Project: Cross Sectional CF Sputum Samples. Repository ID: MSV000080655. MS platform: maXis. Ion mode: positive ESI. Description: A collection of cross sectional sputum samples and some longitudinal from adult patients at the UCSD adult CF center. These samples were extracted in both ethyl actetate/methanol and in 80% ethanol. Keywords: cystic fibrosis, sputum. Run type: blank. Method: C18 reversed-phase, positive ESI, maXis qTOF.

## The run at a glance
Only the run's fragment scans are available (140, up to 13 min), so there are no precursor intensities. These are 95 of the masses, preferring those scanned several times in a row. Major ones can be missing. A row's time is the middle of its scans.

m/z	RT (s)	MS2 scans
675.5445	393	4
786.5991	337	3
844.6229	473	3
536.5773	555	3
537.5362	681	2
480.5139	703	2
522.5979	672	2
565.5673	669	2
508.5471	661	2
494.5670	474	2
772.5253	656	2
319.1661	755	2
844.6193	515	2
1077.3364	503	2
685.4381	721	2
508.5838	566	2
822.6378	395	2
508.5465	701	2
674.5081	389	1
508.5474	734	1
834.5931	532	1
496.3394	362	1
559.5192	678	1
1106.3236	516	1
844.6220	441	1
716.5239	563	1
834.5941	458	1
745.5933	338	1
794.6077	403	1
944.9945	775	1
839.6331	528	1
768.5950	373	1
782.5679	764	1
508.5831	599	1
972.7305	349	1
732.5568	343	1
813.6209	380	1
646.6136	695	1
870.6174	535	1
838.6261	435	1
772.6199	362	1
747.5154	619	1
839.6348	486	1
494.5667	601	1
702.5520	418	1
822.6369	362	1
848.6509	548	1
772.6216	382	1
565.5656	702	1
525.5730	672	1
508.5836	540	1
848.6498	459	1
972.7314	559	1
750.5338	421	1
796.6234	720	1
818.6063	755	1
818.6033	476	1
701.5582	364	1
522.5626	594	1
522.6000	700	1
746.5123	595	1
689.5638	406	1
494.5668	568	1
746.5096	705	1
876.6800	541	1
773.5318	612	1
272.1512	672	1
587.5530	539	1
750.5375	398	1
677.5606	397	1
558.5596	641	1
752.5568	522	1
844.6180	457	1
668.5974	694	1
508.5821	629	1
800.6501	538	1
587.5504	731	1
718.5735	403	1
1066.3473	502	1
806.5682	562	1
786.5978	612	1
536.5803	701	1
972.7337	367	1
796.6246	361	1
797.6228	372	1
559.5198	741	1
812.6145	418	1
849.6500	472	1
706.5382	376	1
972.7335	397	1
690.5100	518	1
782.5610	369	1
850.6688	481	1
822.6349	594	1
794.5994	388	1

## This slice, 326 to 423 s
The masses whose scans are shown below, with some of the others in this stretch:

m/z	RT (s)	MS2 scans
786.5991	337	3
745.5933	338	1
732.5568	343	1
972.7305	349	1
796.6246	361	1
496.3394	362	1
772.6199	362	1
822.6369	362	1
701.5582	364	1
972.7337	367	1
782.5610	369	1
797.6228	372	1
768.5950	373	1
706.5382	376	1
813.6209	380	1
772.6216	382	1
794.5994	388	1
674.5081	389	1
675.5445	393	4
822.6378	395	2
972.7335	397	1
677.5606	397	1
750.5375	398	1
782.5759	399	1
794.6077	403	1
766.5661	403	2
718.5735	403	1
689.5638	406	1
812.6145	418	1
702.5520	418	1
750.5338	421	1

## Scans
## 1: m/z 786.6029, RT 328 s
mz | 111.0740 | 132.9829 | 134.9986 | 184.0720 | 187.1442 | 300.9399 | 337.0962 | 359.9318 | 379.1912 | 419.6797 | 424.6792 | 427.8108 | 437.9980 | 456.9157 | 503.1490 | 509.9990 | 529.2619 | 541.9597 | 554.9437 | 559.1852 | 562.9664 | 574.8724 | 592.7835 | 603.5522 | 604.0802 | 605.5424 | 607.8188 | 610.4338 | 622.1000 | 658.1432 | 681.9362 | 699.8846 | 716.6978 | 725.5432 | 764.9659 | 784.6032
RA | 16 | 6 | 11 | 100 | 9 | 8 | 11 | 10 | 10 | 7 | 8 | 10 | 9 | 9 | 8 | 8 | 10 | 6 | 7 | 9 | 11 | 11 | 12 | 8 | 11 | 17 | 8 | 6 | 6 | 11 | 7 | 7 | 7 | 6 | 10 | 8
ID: Lipid: PC 36:2 (C44H84NO8P, [M+H]+).
Peaks: 725.5432 C42H78O7P+

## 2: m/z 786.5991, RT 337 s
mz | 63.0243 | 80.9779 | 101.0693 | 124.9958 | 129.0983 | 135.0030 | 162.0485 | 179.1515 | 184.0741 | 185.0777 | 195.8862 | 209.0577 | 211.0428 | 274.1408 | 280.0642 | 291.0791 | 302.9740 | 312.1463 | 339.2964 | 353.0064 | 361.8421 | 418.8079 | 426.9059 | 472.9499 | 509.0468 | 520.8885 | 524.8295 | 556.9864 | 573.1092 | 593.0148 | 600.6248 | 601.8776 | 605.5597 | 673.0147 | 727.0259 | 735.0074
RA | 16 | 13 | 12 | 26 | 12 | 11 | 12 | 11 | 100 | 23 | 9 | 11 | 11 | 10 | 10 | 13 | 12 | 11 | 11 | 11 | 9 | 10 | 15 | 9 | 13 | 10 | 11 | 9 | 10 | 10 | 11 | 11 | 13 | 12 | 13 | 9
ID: Lipid: PC 36:2 (C44H84NO8P, [M+H]+).
Peaks: 605.5597 C36H78O4P+ | 274.1408 C9H25NO6P+ | 209.0577 C7H14O5P+

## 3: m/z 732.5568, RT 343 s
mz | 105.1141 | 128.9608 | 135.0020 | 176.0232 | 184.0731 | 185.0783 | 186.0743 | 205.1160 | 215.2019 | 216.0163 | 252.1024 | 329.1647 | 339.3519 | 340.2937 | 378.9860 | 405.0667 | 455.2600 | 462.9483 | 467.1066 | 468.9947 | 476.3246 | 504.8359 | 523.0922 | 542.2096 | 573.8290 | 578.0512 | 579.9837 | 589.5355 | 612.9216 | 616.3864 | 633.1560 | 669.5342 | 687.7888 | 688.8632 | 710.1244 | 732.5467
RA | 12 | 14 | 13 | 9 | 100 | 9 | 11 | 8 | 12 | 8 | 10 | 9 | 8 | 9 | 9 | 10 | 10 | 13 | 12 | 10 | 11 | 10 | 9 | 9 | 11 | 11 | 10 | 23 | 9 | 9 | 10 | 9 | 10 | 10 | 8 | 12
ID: phosphatidylcholine; PC 32:1; C40H78NO8P; [M+H]+. Only the total of carbons and double bonds is known.
Peaks: 732.5467 precursor | 252.1024 C16H14NO2+ | 215.2019 C13H27O2+ | 128.9608 C3NO3P+•

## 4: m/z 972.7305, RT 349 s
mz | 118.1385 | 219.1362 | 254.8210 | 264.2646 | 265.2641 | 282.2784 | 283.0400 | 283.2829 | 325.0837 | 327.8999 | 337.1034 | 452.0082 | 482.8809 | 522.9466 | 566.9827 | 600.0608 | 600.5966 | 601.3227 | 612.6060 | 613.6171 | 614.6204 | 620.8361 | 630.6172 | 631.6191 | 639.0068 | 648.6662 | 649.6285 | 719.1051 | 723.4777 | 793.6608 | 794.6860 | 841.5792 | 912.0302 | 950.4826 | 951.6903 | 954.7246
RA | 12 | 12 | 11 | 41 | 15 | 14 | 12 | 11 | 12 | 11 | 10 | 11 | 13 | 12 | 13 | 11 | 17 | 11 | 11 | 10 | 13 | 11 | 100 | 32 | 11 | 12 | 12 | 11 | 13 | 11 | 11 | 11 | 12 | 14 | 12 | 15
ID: Lipid Hex2Cer 42:2;O2 (C54H101NO13, [M+H]+); chains and positions are not fixed.

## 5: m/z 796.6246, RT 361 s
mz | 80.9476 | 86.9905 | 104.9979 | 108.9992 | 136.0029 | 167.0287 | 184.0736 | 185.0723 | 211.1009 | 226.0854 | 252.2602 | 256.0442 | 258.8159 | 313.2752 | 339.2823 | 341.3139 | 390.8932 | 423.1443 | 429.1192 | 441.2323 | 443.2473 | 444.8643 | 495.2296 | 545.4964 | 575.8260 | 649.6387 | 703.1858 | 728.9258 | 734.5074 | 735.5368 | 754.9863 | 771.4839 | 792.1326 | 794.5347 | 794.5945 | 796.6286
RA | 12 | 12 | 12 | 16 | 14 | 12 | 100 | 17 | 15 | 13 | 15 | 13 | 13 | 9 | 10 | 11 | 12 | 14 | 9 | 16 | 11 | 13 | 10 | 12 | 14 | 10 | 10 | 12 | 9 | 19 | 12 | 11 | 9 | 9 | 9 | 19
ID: Lipid: PC O-38:4 (C46H86NO7P, [M+H]+). Sum composition; the individual chains are not resolved.
Peaks: 796.6286 precursor | 545.4964 C36H65O3+ | 313.2752 C19H37O3+

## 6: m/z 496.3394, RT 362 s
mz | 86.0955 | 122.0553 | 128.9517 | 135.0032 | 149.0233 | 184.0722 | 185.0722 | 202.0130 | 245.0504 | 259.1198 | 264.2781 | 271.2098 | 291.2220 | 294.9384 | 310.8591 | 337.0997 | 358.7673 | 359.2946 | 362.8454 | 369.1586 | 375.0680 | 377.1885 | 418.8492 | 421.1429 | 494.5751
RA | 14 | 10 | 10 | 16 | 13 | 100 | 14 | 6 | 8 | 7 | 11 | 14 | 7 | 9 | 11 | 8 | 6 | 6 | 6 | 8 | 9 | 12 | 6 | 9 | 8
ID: Composition C24H51NO7P+; not identified further. Class: Glycerophospholipids.
Peaks: 149.0233 C8H5O3+ | 86.0955 C5H12N+

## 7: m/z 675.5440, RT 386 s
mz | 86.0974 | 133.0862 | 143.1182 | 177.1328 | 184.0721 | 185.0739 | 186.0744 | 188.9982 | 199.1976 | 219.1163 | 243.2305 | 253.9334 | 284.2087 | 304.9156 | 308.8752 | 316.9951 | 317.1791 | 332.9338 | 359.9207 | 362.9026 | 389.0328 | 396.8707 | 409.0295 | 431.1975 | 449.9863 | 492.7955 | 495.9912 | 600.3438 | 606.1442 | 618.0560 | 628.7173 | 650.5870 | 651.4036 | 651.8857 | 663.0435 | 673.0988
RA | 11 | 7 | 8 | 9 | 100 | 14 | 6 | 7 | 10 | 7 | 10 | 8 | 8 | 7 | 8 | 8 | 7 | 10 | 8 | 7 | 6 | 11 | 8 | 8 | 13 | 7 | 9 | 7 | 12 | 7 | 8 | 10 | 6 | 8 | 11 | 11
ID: [M+H]+ of SM 32:1;O2, C37H75N2O6P (rule-based lipid annotation).
Peaks: 243.2305 C15H31O2+ | 219.1163 C17H15+ | 143.1182 C7H15N2O+ | 86.0974 C5H12N+

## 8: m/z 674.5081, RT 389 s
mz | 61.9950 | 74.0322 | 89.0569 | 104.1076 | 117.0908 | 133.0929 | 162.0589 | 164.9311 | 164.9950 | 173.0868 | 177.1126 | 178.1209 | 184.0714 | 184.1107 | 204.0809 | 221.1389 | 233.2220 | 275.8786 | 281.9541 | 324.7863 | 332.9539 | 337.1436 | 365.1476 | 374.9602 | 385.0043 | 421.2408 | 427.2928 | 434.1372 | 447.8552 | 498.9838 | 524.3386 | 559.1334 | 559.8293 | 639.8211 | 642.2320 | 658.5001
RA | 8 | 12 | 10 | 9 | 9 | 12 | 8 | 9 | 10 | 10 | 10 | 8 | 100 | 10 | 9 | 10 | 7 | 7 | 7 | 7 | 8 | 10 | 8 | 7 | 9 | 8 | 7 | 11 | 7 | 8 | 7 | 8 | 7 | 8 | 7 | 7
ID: Precursor ion composition C37H73NO7P+; no structure assigned.
Peaks: 204.0809 C15H10N+ | 164.9950 C4H6O5P+ | 117.0908 C6H13O2+ | 104.1076 C5H14NO+

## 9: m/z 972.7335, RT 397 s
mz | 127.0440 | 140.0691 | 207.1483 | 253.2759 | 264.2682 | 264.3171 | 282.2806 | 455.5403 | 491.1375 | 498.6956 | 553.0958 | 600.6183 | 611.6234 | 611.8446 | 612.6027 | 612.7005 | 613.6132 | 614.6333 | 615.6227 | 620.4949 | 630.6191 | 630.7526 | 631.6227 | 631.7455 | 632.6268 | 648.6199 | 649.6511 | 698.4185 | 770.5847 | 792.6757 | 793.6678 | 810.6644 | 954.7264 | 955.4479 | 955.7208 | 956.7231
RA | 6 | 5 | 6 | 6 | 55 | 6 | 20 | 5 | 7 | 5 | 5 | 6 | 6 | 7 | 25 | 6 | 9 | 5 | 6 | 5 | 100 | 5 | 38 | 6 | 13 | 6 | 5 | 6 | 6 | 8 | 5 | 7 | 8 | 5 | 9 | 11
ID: C54H102NO13+; most likely C54H101NO13 as [M+H]+. No structure assigned. Class: Sphingolipids.
Peaks: 954.7264 C54H100NO12+ | 793.6678 C52H89O5+ | 792.6757 C48H90NO7+ | 649.6511 C43H85O3+ | 630.6191 C42H80NO2+ | 613.6132 C39H81O4+ | 282.2806 C18H36NO+ | 264.2682 C18H34N+

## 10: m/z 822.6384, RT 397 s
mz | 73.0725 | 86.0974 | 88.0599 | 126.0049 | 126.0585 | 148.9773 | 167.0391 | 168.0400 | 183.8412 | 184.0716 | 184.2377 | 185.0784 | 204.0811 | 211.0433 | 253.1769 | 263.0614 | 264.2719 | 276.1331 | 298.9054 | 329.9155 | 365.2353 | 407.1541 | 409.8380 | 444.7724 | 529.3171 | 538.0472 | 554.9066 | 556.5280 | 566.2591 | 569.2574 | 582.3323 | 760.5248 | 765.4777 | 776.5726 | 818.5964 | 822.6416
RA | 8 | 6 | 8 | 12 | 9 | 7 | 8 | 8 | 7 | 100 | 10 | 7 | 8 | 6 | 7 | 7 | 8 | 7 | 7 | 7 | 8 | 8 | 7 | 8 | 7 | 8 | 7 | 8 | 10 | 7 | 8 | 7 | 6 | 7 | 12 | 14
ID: Lipid: PC O-40:5 (C48H88NO7P, [M+H]+).
Peaks: 822.6416 precursor | 556.5280 C34H70NO4+ | 204.0811 C15H10N+ | 86.0974 C5H12N+

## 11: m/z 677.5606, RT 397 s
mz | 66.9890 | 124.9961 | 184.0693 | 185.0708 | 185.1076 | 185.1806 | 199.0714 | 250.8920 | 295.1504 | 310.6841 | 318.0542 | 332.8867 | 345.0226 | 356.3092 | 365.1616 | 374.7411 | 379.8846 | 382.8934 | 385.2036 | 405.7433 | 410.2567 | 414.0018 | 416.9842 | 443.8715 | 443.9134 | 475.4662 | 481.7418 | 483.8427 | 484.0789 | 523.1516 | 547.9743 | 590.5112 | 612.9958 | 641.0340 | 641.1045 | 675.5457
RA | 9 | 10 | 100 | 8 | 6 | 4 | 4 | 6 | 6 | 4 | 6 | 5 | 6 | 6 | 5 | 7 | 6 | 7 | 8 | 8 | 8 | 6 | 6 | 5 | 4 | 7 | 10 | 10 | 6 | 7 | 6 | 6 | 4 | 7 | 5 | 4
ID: Tentative composition C37H78N2O6P+.

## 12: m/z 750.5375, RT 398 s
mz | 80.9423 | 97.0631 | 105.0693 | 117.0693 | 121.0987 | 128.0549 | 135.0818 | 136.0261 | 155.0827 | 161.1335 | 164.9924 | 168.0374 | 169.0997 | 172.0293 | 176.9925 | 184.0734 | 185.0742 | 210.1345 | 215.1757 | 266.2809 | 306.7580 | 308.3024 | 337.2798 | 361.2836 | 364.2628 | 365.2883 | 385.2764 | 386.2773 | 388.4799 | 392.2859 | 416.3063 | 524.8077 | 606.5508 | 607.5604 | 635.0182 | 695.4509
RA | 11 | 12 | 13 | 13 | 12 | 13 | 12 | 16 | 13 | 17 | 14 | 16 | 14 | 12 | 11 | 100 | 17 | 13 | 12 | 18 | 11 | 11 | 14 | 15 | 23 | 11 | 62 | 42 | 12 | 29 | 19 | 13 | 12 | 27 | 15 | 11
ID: Small ions: 161.1335 C12H17+, 117.0693 C9H9+, 105.0693 C8H9+. Formula: undetermined. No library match.

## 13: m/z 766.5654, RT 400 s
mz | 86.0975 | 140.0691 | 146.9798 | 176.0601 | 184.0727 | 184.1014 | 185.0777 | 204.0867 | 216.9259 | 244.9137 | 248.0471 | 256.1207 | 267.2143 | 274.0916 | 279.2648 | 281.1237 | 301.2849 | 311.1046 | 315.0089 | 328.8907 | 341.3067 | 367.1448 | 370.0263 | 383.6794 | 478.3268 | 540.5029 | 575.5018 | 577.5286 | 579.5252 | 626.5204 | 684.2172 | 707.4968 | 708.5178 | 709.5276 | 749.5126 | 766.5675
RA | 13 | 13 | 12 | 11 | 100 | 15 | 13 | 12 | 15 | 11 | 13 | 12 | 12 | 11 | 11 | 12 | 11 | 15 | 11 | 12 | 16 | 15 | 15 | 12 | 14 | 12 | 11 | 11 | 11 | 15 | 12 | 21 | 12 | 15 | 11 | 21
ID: Small ions: 86.0975 C5H12N+. Formula: undetermined. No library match.

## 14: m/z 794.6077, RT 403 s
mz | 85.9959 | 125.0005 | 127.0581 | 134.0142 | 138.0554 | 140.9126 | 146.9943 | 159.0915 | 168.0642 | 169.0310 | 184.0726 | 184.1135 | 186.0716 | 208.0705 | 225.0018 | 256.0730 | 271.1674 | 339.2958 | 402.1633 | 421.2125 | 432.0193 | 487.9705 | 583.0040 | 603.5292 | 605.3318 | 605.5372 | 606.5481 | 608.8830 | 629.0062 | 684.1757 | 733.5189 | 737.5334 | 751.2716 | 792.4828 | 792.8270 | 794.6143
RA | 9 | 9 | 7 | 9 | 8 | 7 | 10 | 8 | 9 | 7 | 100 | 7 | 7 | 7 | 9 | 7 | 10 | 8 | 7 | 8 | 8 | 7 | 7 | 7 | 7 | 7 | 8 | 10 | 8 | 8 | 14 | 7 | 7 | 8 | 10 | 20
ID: Lipid: PC O-38:5 (C46H84NO7P, [M+H]+). Only the total of carbons and double bonds is known.
Peaks: 794.6143 precursor | 606.5481 C38H72NO4+ | 421.2125 C23H34O5P+ | 256.0730 C11H15NO4P+ | 138.0554 C7H8NO2+ | 125.0005 C2H6O4P+

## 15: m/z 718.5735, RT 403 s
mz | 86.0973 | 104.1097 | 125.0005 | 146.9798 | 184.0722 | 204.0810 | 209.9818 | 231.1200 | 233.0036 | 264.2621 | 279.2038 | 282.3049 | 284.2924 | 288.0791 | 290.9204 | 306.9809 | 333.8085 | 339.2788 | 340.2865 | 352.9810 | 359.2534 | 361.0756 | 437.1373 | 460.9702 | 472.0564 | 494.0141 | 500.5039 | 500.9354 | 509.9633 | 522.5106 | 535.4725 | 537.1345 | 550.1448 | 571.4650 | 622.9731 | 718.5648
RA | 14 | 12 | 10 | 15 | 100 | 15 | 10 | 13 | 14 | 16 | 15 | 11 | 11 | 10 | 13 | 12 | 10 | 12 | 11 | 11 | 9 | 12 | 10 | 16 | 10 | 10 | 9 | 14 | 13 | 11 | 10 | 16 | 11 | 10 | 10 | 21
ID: Probably PC O-32:1, C40H80NO7P, as [M+H]+.

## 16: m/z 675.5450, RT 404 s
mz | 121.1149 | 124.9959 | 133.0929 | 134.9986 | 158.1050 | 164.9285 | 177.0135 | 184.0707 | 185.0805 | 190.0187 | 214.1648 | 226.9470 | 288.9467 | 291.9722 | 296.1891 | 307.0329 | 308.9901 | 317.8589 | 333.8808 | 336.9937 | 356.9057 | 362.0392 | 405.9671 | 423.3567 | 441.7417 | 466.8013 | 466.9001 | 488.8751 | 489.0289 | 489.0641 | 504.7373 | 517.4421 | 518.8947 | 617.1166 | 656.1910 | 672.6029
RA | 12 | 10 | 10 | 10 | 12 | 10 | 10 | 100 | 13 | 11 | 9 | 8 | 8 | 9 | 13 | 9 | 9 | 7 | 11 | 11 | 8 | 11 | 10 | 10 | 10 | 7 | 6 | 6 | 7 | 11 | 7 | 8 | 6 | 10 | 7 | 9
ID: Tentative composition C37H76N2O6P+.

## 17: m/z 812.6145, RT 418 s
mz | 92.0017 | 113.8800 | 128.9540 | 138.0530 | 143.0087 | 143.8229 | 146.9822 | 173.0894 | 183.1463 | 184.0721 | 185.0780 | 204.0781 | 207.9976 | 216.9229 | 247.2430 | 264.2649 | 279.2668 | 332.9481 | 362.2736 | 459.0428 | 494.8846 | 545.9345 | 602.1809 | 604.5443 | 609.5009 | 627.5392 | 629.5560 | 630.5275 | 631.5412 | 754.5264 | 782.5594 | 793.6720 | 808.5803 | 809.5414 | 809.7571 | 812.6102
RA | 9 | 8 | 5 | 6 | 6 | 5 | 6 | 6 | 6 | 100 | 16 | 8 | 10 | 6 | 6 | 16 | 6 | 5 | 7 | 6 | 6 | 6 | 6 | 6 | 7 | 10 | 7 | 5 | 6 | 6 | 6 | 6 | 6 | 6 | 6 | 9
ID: Probably PC 38:3, C46H86NO8P, as [M+H]+.
Peaks: 812.6102 precursor | 609.5009 C37H70O4P+ | 604.5443 C35H75NO4P+ | 279.2668 C19H35O+ | 247.2430 C18H31+ | 204.0781 C8H15NO3P+

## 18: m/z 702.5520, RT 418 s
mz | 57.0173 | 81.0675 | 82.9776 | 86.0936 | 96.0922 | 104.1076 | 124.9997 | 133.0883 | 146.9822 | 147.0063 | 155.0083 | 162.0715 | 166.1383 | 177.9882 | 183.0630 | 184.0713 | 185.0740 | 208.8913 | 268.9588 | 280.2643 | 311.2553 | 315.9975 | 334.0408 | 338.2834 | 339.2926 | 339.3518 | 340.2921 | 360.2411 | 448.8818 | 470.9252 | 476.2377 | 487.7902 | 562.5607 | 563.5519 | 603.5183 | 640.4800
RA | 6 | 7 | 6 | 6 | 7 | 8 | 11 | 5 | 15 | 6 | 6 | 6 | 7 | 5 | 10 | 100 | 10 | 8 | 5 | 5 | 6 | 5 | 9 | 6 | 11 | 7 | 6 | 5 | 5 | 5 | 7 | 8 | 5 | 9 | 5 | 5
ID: A weak lead: SM 33:3;O2, C38H73N2O6P, [M+NH4]+.
Peaks: 640.4800 C35H67N3O5P+ | 563.5519 C36H71N2O2+ | 280.2643 C18H34NO+ | 124.9997 C2H6O4P+ | 104.1076 C5H14NO+

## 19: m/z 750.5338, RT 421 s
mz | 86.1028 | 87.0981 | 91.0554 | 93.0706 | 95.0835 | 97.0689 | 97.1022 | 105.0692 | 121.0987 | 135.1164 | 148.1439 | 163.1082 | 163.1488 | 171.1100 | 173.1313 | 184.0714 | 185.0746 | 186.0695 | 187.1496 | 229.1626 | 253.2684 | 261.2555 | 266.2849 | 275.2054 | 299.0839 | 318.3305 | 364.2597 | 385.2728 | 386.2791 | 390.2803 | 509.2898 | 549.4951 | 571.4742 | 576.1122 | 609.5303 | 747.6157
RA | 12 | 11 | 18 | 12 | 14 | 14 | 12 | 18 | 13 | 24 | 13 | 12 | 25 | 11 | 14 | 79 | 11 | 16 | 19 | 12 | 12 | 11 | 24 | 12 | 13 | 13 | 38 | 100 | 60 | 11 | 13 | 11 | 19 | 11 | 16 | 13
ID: Small ions: 163.1488 C12H19+, 148.1439 C6H18N3O+, 135.1164 C10H15+, 105.0692 C8H9+, 97.1022 C7H13+, 93.0706 C7H9+. Formula: undetermined. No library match.

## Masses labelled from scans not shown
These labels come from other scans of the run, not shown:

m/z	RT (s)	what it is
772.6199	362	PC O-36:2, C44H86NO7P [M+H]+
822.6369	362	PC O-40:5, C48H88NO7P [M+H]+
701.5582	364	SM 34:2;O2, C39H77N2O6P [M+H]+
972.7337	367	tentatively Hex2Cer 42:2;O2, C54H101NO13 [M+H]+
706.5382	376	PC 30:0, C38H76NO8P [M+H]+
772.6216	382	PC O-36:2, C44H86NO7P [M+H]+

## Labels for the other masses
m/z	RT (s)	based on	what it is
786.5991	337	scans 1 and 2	PC 36:2, C44H84NO8P [M+H]+
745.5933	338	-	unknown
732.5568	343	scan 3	PC 32:1, C40H78NO8P [M+H]+
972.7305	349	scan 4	likely Hex2Cer 42:2;O2, C54H101NO13 [M+H]+
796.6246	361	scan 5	PC O-38:4, C46H86NO7P [M+H]+
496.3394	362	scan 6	C24H51NO7P+
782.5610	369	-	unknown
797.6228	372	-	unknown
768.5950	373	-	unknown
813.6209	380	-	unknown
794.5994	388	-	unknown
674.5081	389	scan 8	C37H73NO7P+
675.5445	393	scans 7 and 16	SM 32:1;O2, C37H75N2O6P [M+H]+
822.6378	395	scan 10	PC O-40:5, C48H88NO7P [M+H]+
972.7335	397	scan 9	probably C54H101NO13 [M+H]+
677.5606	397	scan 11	tentatively C37H78N2O6P+
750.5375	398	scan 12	unknown
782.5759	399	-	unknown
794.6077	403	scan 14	PC O-38:5, C46H84NO7P [M+H]+
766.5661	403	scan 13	unknown
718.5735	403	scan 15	likely PC O-32:1, C40H80NO7P [M+H]+
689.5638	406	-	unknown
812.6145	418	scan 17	likely PC 38:3, C46H86NO8P [M+H]+
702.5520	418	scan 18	tentatively SM 33:3;O2, C38H73N2O6P [M+NH4]+
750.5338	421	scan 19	unknown